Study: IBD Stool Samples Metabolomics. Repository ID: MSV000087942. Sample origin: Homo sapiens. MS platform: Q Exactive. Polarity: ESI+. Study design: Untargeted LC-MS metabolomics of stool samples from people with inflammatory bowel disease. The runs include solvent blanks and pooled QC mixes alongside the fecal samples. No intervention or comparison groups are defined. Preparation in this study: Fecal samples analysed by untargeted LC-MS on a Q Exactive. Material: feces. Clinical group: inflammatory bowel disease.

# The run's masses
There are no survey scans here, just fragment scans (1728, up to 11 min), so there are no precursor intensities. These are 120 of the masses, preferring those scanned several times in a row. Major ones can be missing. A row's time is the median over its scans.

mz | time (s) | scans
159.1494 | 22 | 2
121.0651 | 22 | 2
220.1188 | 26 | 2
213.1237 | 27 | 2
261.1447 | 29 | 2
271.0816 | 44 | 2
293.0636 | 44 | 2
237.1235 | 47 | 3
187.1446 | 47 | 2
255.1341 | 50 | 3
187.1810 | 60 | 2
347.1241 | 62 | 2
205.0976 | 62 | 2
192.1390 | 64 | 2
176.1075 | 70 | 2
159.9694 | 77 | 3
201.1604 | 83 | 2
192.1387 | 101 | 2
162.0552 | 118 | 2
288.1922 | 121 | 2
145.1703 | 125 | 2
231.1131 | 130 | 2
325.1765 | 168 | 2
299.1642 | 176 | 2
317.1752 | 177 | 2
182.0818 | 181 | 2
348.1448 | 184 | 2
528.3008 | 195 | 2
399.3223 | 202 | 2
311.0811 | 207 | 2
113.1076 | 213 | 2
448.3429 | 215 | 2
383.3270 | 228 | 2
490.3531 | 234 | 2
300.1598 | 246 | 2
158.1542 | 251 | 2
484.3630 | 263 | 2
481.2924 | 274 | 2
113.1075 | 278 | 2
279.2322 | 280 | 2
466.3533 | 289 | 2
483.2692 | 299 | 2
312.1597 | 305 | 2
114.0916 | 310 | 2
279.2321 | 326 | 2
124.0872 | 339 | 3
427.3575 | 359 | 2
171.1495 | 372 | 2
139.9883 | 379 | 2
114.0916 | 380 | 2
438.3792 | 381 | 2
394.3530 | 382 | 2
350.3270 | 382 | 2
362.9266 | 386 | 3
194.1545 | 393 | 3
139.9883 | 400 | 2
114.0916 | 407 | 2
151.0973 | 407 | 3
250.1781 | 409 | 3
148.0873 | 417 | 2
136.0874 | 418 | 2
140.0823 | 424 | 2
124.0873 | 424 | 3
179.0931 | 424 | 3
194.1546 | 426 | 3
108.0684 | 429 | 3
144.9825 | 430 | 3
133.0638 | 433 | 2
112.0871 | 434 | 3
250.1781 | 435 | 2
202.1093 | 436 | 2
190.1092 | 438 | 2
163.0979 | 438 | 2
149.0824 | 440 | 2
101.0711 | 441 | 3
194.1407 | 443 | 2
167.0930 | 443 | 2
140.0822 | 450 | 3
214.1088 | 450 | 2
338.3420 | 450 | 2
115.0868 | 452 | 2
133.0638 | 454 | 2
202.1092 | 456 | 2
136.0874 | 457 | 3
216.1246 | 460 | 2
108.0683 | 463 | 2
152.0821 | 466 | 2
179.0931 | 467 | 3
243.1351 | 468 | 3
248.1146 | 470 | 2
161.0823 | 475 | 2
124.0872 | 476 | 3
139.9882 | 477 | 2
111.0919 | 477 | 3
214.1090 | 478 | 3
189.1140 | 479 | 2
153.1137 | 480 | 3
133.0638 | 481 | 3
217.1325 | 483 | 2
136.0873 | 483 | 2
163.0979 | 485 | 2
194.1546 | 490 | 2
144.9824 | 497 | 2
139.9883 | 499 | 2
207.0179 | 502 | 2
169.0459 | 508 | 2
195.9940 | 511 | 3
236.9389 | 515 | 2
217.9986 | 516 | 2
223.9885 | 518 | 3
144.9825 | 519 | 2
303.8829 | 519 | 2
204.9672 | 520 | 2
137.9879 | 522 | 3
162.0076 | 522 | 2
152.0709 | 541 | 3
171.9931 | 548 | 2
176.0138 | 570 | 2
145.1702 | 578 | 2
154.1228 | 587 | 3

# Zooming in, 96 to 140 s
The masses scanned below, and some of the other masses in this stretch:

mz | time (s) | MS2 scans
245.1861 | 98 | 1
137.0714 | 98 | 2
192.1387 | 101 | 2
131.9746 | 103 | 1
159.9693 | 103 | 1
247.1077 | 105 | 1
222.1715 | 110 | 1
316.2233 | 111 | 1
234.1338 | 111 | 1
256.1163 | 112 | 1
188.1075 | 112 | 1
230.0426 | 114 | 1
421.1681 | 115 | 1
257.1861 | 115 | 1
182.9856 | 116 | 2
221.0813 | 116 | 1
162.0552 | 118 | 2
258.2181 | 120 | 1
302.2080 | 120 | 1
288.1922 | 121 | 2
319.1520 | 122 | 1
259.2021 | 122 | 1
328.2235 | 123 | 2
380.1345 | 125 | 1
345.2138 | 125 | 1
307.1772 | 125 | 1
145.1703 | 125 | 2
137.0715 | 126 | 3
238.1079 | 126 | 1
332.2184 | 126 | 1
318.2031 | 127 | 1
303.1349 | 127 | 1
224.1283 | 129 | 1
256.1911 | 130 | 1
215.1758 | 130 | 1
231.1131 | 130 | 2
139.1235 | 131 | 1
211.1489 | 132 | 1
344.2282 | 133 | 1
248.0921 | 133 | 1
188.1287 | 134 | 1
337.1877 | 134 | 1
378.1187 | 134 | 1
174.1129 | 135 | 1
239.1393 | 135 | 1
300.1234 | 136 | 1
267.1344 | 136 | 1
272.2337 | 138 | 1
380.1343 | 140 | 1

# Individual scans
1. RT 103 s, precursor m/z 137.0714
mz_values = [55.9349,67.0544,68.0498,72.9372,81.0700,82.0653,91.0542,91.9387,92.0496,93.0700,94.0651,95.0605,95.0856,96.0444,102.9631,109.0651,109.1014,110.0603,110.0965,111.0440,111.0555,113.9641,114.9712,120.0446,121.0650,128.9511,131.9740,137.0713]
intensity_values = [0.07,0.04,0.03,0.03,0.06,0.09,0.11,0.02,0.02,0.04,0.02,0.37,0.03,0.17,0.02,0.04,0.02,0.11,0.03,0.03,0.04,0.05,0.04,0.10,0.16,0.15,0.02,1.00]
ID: Composition C7H9N2O+; not identified further. Confidence 0.91.
Annotated peaks: m/z 67.0544 C5H7+ (C2H2N2O lost); m/z 68.0498 C4H6N+ (C3H3NO lost); m/z 81.0700 C6H9+ (CN2O lost); m/z 82.0653 C5H8N+ (C2HNO lost); m/z 92.0496 C6H6N+ (CH3NO lost); m/z 94.0651 C6H8N+ (HNCO lost); m/z 95.0605 C5H7N2+ (C2H2O lost); m/z 96.0444 C5H6NO+ (C2H3N lost); m/z 110.0603 C6H8NO+ (HCN lost); m/z 111.0555 C5H7N2O+ (C2H2 lost); m/z 120.0446 C7H6NO+ (NH3 lost); m/z 137.0713 C7H9N2O+ (precursor)

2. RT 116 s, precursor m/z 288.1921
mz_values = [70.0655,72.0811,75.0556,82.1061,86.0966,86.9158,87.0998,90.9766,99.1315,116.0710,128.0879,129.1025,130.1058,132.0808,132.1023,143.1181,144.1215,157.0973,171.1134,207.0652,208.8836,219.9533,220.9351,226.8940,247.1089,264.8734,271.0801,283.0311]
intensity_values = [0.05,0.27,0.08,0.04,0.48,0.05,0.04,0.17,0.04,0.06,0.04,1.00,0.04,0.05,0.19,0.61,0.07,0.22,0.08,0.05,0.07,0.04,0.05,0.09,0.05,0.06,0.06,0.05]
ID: C13H26N3O4+; most likely C13H25N3O4 as [M+H]+. No structure assigned. Confidence 0.95.
Annotated peaks: m/z 70.0655 C4H8N+; m/z 72.0811 C4H10N+; m/z 75.0556 C2H7N2O+; m/z 86.0966 C5H12N+; m/z 116.0710 C5H10NO2+; m/z 129.1025 C6H13N2O+; m/z 132.0808 C9H10N+; m/z 132.1023 C6H14NO2+; m/z 143.1181 C7H15N2O+; m/z 157.0973 C7H13N2O2+; m/z 171.1134 C8H15N2O2+
Possible structures for C13H25N3O4 [M+H]+ (probability): 7% Gly-Ile-Val, CCC(C)C(NC(=O)CN)C(=O)NC(C(=O)O)C(C)C; 6% Gly-Val-Ile, CCC(C)C(NC(=O)C(NC(=O)CN)C(C)C)C(=O)O; 87% something else

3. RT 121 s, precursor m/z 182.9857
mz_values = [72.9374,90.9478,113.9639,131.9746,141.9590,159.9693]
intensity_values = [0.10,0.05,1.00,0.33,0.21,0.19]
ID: Reads as inorganic or metal-containing ion. Confidence 0.80.

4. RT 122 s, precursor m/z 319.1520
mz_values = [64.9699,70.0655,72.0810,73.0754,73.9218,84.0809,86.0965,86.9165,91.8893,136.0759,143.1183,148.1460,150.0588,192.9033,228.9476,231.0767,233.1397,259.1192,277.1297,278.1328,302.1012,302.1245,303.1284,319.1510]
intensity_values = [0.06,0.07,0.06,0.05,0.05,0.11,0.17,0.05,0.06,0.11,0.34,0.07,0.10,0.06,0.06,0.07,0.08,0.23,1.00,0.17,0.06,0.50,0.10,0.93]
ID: Tentative composition C14H19N6O3+. This scan alone may not settle the call. Confidence 0.75.
Annotated peaks: m/z 70.0655 C4H8N+; m/z 72.0810 C4H10N+; m/z 73.0754 C3H9N2+; m/z 84.0809 C5H10N+; m/z 86.0965 C5H12N+; m/z 136.0759 C8H10NO+; m/z 143.1183 C7H15N2O+; m/z 231.0767 C12H11N2O3+ (C2H8N4 lost); m/z 233.1397 C12H17N4O+ (C2H2N2O2 lost); m/z 259.1192 C13H15N4O2+ (CH4N2O lost); m/z 277.1297 C13H17N4O3+ (CH2N2 lost); m/z 302.1245 C14H16N5O3+ (NH3 lost); m/z 319.1510 C14H19N6O3+ (precursor)

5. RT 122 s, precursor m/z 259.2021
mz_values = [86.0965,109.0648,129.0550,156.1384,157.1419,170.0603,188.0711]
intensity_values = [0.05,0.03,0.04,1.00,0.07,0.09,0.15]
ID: Tentative composition C13H27N2O3+. Confidence 0.59.
Annotated peaks: m/z 86.0965 C5H12N+; m/z 129.0550 C6H9O3+; m/z 156.1384 C9H18NO+
Possible structures for C13H26N2O3 [M+H]+ (probability): 51% 2-[3-(hexanoylamino)propyl-dimethylazaniumyl]acetate, CCCCCC(=O)NCCC[N+](C)(C)CC(=O)[O-]; 49% something else

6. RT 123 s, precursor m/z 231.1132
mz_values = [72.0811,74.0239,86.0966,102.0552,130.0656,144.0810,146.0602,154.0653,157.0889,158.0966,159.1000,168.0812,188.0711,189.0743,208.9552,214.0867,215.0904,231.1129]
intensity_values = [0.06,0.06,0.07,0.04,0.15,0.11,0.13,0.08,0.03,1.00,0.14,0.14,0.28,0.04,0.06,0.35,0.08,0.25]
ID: Neutral formula C13H14N2O2 ([M+H]+); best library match Tetrahydroharman-3-carboxylic acid, SMILES CC1NC(C(=O)O)Cc2c1[nH]c1ccccc21.
Annotated peaks: m/z 74.0239 C2H4NO2+; m/z 102.0552 C4H8NO2+; m/z 130.0656 C9H8N+ indolylmethyl (quinolinium); m/z 144.0810 C10H10N+ (C3H5NO2 lost); m/z 146.0602 C9H8NO+ (C4H7NO lost); m/z 154.0653 C11H8N+ (C2H7NO2 lost); m/z 158.0966 C11H12N+ (C2H3NO2 lost); m/z 168.0812 C12H10N+ (CH5NO2 lost); m/z 188.0711 C11H10NO2+ (C2H5N lost); m/z 214.0867 C13H12NO2+ (NH3 lost); m/z 231.1129 C13H15N2O2+ (precursor)

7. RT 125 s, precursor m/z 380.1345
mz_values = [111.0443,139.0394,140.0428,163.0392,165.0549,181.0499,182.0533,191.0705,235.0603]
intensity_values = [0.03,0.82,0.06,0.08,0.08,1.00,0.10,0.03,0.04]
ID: C18H22NO8+; most likely C18H18O8 as [M+NH4]+. No structure assigned. Confidence 0.99.
Annotated peaks: m/z 139.0394 C7H7O3+; m/z 163.0392 C9H7O3+; m/z 165.0549 C9H9O3+; m/z 181.0499 C9H9O4+; m/z 235.0603 C12H11O5+

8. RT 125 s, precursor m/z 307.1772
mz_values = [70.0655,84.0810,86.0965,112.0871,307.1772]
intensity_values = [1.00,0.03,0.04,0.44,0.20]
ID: Formula candidates: C15H23N4O3+, score 0.69. If right, neutral C15H22N4O3, [M+H]+. Assuming C15H23N4O3+: fragment formulas: 112.0871 C5H10N3+, 70.0655 C4H8N+.

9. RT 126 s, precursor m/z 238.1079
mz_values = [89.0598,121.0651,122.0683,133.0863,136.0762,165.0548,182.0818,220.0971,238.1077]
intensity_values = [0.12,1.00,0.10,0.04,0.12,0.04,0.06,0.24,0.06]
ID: Likely 4-[2-(4-hydroxyphenyl)ethylamino]-4-oxobutanoic acid, O=C(O)CCC(=O)NCCc1ccc(O)cc1 (C12H15NO4, [M+H]+). Confidence 0.75.
Annotated peaks: m/z 89.0598 C4H9O2+; m/z 121.0651 C8H9O+ from *CCc1ccc(O)cc1; m/z 136.0762 C8H10NO+ from *NCCc1ccc(O)cc1; m/z 182.0818 C9H12NO3+ (C3H4O lost); m/z 220.0971 C12H14NO3+ (H2O lost); m/z 238.1077 C12H16NO4+ (precursor)
Possible structures for C12H15NO4 [M+H]+ (probability): 75% 4-[2-(4-hydroxyphenyl)ethylamino]-4-oxobutanoic acid, O=C(O)CCC(=O)NCCc1ccc(O)cc1; 25% something else

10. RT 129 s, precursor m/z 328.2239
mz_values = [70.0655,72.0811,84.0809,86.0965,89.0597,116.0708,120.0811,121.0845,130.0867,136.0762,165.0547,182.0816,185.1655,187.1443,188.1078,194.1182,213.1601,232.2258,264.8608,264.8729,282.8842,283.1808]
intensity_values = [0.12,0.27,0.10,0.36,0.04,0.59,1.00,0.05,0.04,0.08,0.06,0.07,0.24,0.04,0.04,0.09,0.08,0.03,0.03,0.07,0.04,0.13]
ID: C16H30N3O4+; most likely C16H29N3O4 as [M+H]+. No structure assigned. Confidence 0.98.
Annotated peaks: m/z 70.0655 C4H8N+; m/z 72.0811 C4H10N+; m/z 84.0809 C5H10N+; m/z 86.0965 C5H12N+; m/z 116.0708 C5H10NO2+; m/z 120.0811 C8H10N+; m/z 136.0762 C8H10NO+; m/z 165.0547 C9H9O3+; m/z 182.0816 C9H12NO3+; m/z 185.1655 C10H21N2O+; m/z 194.1182 C11H16NO2+; m/z 213.1601 C11H21N2O2+
Possible structures for C16H29N3O4 [M+H]+ (probability): 15% Val-Ile-Pro, CCC(C)C(NC(=O)C(N)C(C)C)C(=O)N1CCCC1C(=O)O; 14% Val-Leu-Pro, CC(C)CC(NC(=O)C(N)C(C)C)C(=O)N1CCCC1C(=O)O; 8% Leu-Val-Pro, CC(C)CC(N)C(=O)NC(C(=O)N1CCCC1C(=O)O)C(C)C; 5% Ile-Val-Pro, CCC(C)C(N)C(=O)NC(C(=O)N1CCCC1C(=O)O)C(C)C; 58% something else

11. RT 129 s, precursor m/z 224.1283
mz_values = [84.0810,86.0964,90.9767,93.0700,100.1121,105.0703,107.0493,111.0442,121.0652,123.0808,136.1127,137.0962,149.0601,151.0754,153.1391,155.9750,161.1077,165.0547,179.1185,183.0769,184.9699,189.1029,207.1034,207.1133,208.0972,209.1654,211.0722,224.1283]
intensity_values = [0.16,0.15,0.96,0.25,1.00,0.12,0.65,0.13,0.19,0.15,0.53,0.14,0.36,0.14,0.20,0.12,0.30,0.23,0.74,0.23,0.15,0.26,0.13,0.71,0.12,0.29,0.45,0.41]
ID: Composition C12H18NO3+; not identified further.

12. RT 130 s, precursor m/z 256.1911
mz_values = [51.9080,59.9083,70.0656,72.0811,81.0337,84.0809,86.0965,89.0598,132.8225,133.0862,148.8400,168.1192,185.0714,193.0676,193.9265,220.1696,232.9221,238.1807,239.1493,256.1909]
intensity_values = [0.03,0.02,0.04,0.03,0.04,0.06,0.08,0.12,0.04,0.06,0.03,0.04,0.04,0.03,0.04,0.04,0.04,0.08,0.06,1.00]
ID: Tentative composition C14H26NO3+. Confidence 0.75.
Annotated peaks: m/z 70.0656 C4H8N+; m/z 72.0811 C4H10N+; m/z 81.0337 C5H5O+; m/z 84.0809 C5H10N+; m/z 86.0965 C5H12N+; m/z 220.1696 C14H22NO+ (2 H2O lost); m/z 238.1807 C14H24NO2+ (H2O lost); m/z 256.1909 C14H26NO3+ (precursor)

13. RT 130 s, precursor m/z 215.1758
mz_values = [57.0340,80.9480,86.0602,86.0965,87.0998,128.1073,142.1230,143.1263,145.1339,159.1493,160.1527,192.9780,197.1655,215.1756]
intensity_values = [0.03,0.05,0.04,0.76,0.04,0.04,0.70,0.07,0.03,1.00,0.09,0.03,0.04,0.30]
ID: Likely N-[5-(propanoylamino)pentyl]propanamide, CCC(=O)NCCCCCNC(=O)CC (C11H22N2O2, [M+H]+). Confidence 0.74.
Annotated peaks: m/z 86.0602 C4H8NO+ from *CNC(=O)CC; m/z 86.0965 C5H12N+; m/z 142.1230 C8H16NO+ from *CCCCCNC(=O)CC; m/z 159.1493 C8H19N2O+ from *NCCCCCNC(=O)CC; m/z 215.1756 C11H23N2O2+ (precursor)
Possible structures for C11H22N2O2 [M+H]+ (probability): 74% N-[5-(propanoylamino)pentyl]propanamide, CCC(=O)NCCCCCNC(=O)CC; 26% something else

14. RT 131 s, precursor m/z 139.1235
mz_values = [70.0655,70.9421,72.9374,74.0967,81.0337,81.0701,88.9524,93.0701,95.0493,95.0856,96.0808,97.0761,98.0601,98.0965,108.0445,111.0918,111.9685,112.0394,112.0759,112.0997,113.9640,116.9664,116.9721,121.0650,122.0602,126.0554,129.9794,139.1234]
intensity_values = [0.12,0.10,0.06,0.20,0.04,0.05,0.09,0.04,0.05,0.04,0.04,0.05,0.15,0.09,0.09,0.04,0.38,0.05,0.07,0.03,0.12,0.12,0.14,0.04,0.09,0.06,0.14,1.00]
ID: Tentative composition C8H15N2+. Possibly formed in the source.

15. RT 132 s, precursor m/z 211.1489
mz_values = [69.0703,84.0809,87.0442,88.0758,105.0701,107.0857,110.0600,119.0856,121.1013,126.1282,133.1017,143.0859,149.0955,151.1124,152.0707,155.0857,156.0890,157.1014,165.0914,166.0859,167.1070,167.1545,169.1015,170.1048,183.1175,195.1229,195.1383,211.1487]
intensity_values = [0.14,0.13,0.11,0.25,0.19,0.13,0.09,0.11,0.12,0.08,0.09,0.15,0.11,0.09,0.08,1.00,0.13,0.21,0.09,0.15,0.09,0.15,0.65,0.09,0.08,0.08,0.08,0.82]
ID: Neutral losses: C3H6 to 169.1015, C4H8 to 155.0857, C5H8 to 143.0859. Fragments with one fitting formula: 169.1015 C13H13+, 157.1014 C12H13+, 155.0857 C12H11+, 143.0859 C11H11+, 133.1017 C10H13+, 119.0856 C9H11+, 107.0857 C8H11+, 105.0701 C8H9+.

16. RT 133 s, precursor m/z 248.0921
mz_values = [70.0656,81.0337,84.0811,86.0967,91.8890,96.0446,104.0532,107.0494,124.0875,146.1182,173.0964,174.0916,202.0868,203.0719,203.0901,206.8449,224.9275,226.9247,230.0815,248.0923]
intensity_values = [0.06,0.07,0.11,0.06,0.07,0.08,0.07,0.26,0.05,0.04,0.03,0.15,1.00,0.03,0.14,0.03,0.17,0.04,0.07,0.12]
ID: Tentative composition C13H14NO4+. Confidence 0.78.
Annotated peaks: m/z 70.0656 C4H8N+; m/z 81.0337 C5H5O+; m/z 84.0811 C5H10N+; m/z 96.0446 C5H6NO+; m/z 107.0494 C7H7O+; m/z 174.0916 C11H12NO+ (C2H2O3 lost); m/z 202.0868 C12H12NO2+ (CH2O2 lost); m/z 230.0815 C13H12NO3+ (H2O lost); m/z 248.0923 C13H14NO4+ (precursor)

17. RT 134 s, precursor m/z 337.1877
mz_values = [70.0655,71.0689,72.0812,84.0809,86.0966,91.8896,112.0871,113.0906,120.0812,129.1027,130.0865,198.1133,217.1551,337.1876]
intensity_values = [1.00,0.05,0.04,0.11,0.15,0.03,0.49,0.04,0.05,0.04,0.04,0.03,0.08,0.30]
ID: [M+H]+ of C18H26ClN3O; best candidate, uncertain: Hydroxychloroquine, CCN(CCO)CCCC(C)Nc1ccnc2cc(Cl)ccc12. What was isolated is the M+1 isotope of that ion. Confidence 0.61.

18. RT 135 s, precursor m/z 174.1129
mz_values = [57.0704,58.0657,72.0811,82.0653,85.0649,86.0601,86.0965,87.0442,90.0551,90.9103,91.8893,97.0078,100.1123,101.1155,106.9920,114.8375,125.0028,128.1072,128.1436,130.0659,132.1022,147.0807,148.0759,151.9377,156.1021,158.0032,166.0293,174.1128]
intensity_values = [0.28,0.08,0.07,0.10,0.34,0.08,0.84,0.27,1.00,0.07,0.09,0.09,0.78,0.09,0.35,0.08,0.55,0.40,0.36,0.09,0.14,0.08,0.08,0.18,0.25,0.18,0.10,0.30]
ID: C8H16NO3+; most likely C8H15NO3 as [M+H]+. No structure assigned. Confidence 0.77.
Annotated peaks: m/z 57.0704 C4H9+; m/z 58.0657 C3H8N+; m/z 72.0811 C4H10N+; m/z 82.0653 C5H8N+ (C3H8O3 lost); m/z 85.0649 C5H9O+ (C3H7NO2 lost); m/z 86.0601 C4H8NO+ (C4H8O2 lost); m/z 86.0965 C5H12N+ (C3H4O3 lost); m/z 87.0442 C4H7O2+ (C4H9NO lost); m/z 90.0551 C3H8NO2+ (C5H8O lost); m/z 100.1123 C6H14N+ (C2H2O3 lost); m/z 128.1072 C7H14NO+ (CH2O2 lost); m/z 132.1022 C6H14NO2+ (C2H2O lost); m/z 156.1021 C8H14NO2+ (H2O lost); m/z 174.1128 C8H16NO3+ (precursor)

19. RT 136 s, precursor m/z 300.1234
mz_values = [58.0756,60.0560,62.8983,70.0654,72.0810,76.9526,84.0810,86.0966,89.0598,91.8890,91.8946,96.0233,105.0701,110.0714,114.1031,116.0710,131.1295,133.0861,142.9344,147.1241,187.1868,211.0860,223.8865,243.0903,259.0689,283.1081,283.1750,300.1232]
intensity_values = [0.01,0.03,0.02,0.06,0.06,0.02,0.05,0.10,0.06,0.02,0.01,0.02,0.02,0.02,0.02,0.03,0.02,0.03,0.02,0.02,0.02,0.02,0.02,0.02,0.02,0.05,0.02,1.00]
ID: Tentative composition C17H18NO4+.

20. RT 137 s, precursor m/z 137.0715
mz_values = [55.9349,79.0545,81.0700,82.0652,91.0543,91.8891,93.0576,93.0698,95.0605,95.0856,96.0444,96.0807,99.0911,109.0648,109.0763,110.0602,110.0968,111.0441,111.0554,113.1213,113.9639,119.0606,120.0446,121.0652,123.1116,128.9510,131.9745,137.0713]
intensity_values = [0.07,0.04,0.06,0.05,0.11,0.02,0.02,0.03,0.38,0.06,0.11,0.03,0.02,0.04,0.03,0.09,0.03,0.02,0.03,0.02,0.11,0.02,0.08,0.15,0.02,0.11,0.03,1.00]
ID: Composition C7H9N2O+; not identified further. Confidence 0.91.
Annotated peaks: m/z 79.0545 C6H7+ (CH2N2O lost); m/z 81.0700 C6H9+ (CN2O lost); m/z 82.0652 C5H8N+ (C2HNO lost); m/z 95.0605 C5H7N2+ (C2H2O lost); m/z 96.0444 C5H6NO+ (C2H3N lost); m/z 109.0763 C6H9N2+ (CO lost); m/z 110.0602 C6H8NO+ (HCN lost); m/z 111.0554 C5H7N2O+ (C2H2 lost); m/z 119.0606 C7H7N2+ (H2O lost); m/z 120.0446 C7H6NO+ (NH3 lost); m/z 137.0713 C7H9N2O+ (precursor)

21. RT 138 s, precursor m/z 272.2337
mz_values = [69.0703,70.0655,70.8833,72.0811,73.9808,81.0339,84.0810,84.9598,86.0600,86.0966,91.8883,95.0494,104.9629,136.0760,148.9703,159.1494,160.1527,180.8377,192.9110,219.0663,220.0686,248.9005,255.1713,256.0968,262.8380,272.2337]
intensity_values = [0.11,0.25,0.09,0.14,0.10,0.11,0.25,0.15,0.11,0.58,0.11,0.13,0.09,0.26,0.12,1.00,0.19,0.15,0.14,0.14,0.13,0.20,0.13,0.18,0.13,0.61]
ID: Fragments with one fitting formula: 159.1494 C8H19N2O+, 86.0966 C5H12N+, 86.0600 C4H8NO+, 84.0810 C5H10N+, 72.0811 C4H10N+, 70.0655 C4H8N+, 69.0703 C5H9+. Formula candidates: C14H30N3O2+, score 0.13.

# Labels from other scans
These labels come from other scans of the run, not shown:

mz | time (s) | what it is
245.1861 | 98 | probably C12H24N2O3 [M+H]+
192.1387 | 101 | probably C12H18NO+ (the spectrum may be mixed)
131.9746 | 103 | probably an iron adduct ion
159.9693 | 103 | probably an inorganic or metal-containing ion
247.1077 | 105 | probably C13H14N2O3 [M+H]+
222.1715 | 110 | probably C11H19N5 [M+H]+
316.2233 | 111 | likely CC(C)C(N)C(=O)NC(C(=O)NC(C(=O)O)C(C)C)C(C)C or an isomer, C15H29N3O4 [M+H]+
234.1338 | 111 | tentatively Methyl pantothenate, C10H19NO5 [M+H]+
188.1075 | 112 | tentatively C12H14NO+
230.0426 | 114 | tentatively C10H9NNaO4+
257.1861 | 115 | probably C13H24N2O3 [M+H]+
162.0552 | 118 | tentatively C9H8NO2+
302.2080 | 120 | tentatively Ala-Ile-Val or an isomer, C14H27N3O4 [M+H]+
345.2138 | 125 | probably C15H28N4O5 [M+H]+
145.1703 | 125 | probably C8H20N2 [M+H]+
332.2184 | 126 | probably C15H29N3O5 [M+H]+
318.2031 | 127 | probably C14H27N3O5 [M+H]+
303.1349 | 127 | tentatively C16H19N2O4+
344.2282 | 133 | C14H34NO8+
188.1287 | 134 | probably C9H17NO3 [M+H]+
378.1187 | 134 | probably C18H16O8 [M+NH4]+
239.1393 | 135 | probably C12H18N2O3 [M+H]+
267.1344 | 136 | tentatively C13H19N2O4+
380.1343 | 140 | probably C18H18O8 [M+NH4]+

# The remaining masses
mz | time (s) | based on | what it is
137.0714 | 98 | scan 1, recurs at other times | C7H9N2O+ (perhaps background, or a peak's tail)
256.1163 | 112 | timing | probably [M+Na]+ of the molecule that gives 234.1338 (tentatively Methyl pantothenate)
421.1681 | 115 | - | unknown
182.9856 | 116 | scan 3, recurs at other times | probably an inorganic or metal-containing ion (perhaps background, or a peak's tail)
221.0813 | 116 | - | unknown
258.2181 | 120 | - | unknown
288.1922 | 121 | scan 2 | probably C13H25N3O4 [M+H]+
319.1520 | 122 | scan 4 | tentatively C14H19N6O3+
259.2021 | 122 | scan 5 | tentatively C13H27N2O3+
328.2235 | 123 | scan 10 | probably C16H29N3O4 [M+H]+
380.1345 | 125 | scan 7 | probably C18H18O8 [M+NH4]+
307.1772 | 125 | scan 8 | unknown
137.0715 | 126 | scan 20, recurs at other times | C7H9N2O+ (perhaps background, or a peak's tail)
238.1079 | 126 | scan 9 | likely 4-[2-(4-hydroxyphenyl)ethylamino]-4-oxobutanoic acid, C12H15NO4 [M+H]+
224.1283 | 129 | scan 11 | probably C12H18NO3+
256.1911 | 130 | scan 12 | tentatively C14H26NO3+
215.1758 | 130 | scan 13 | likely N-[5-(propanoylamino)pentyl]propanamide, C11H22N2O2 [M+H]+, usually a lab contaminant
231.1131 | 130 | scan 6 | putatively Tetrahydroharman-3-carboxylic acid, C13H14N2O2 [M+H]+
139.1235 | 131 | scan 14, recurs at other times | tentatively C8H15N2+ (perhaps background, or a peak's tail)
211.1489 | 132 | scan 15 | unknown
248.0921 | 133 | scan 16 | tentatively C13H14NO4+
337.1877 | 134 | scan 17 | perhaps an isotope peak of C18H27ClN3O+
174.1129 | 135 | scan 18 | probably C8H15NO3 [M+H]+
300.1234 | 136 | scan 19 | tentatively C17H18NO4+
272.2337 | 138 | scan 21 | unknown

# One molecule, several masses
- At 111 s, 2 masses probably come from one molecule, tentatively Methyl pantothenate (C10H19NO5): 234.1338 [M+H]+ and 256.1163 [M+Na]+.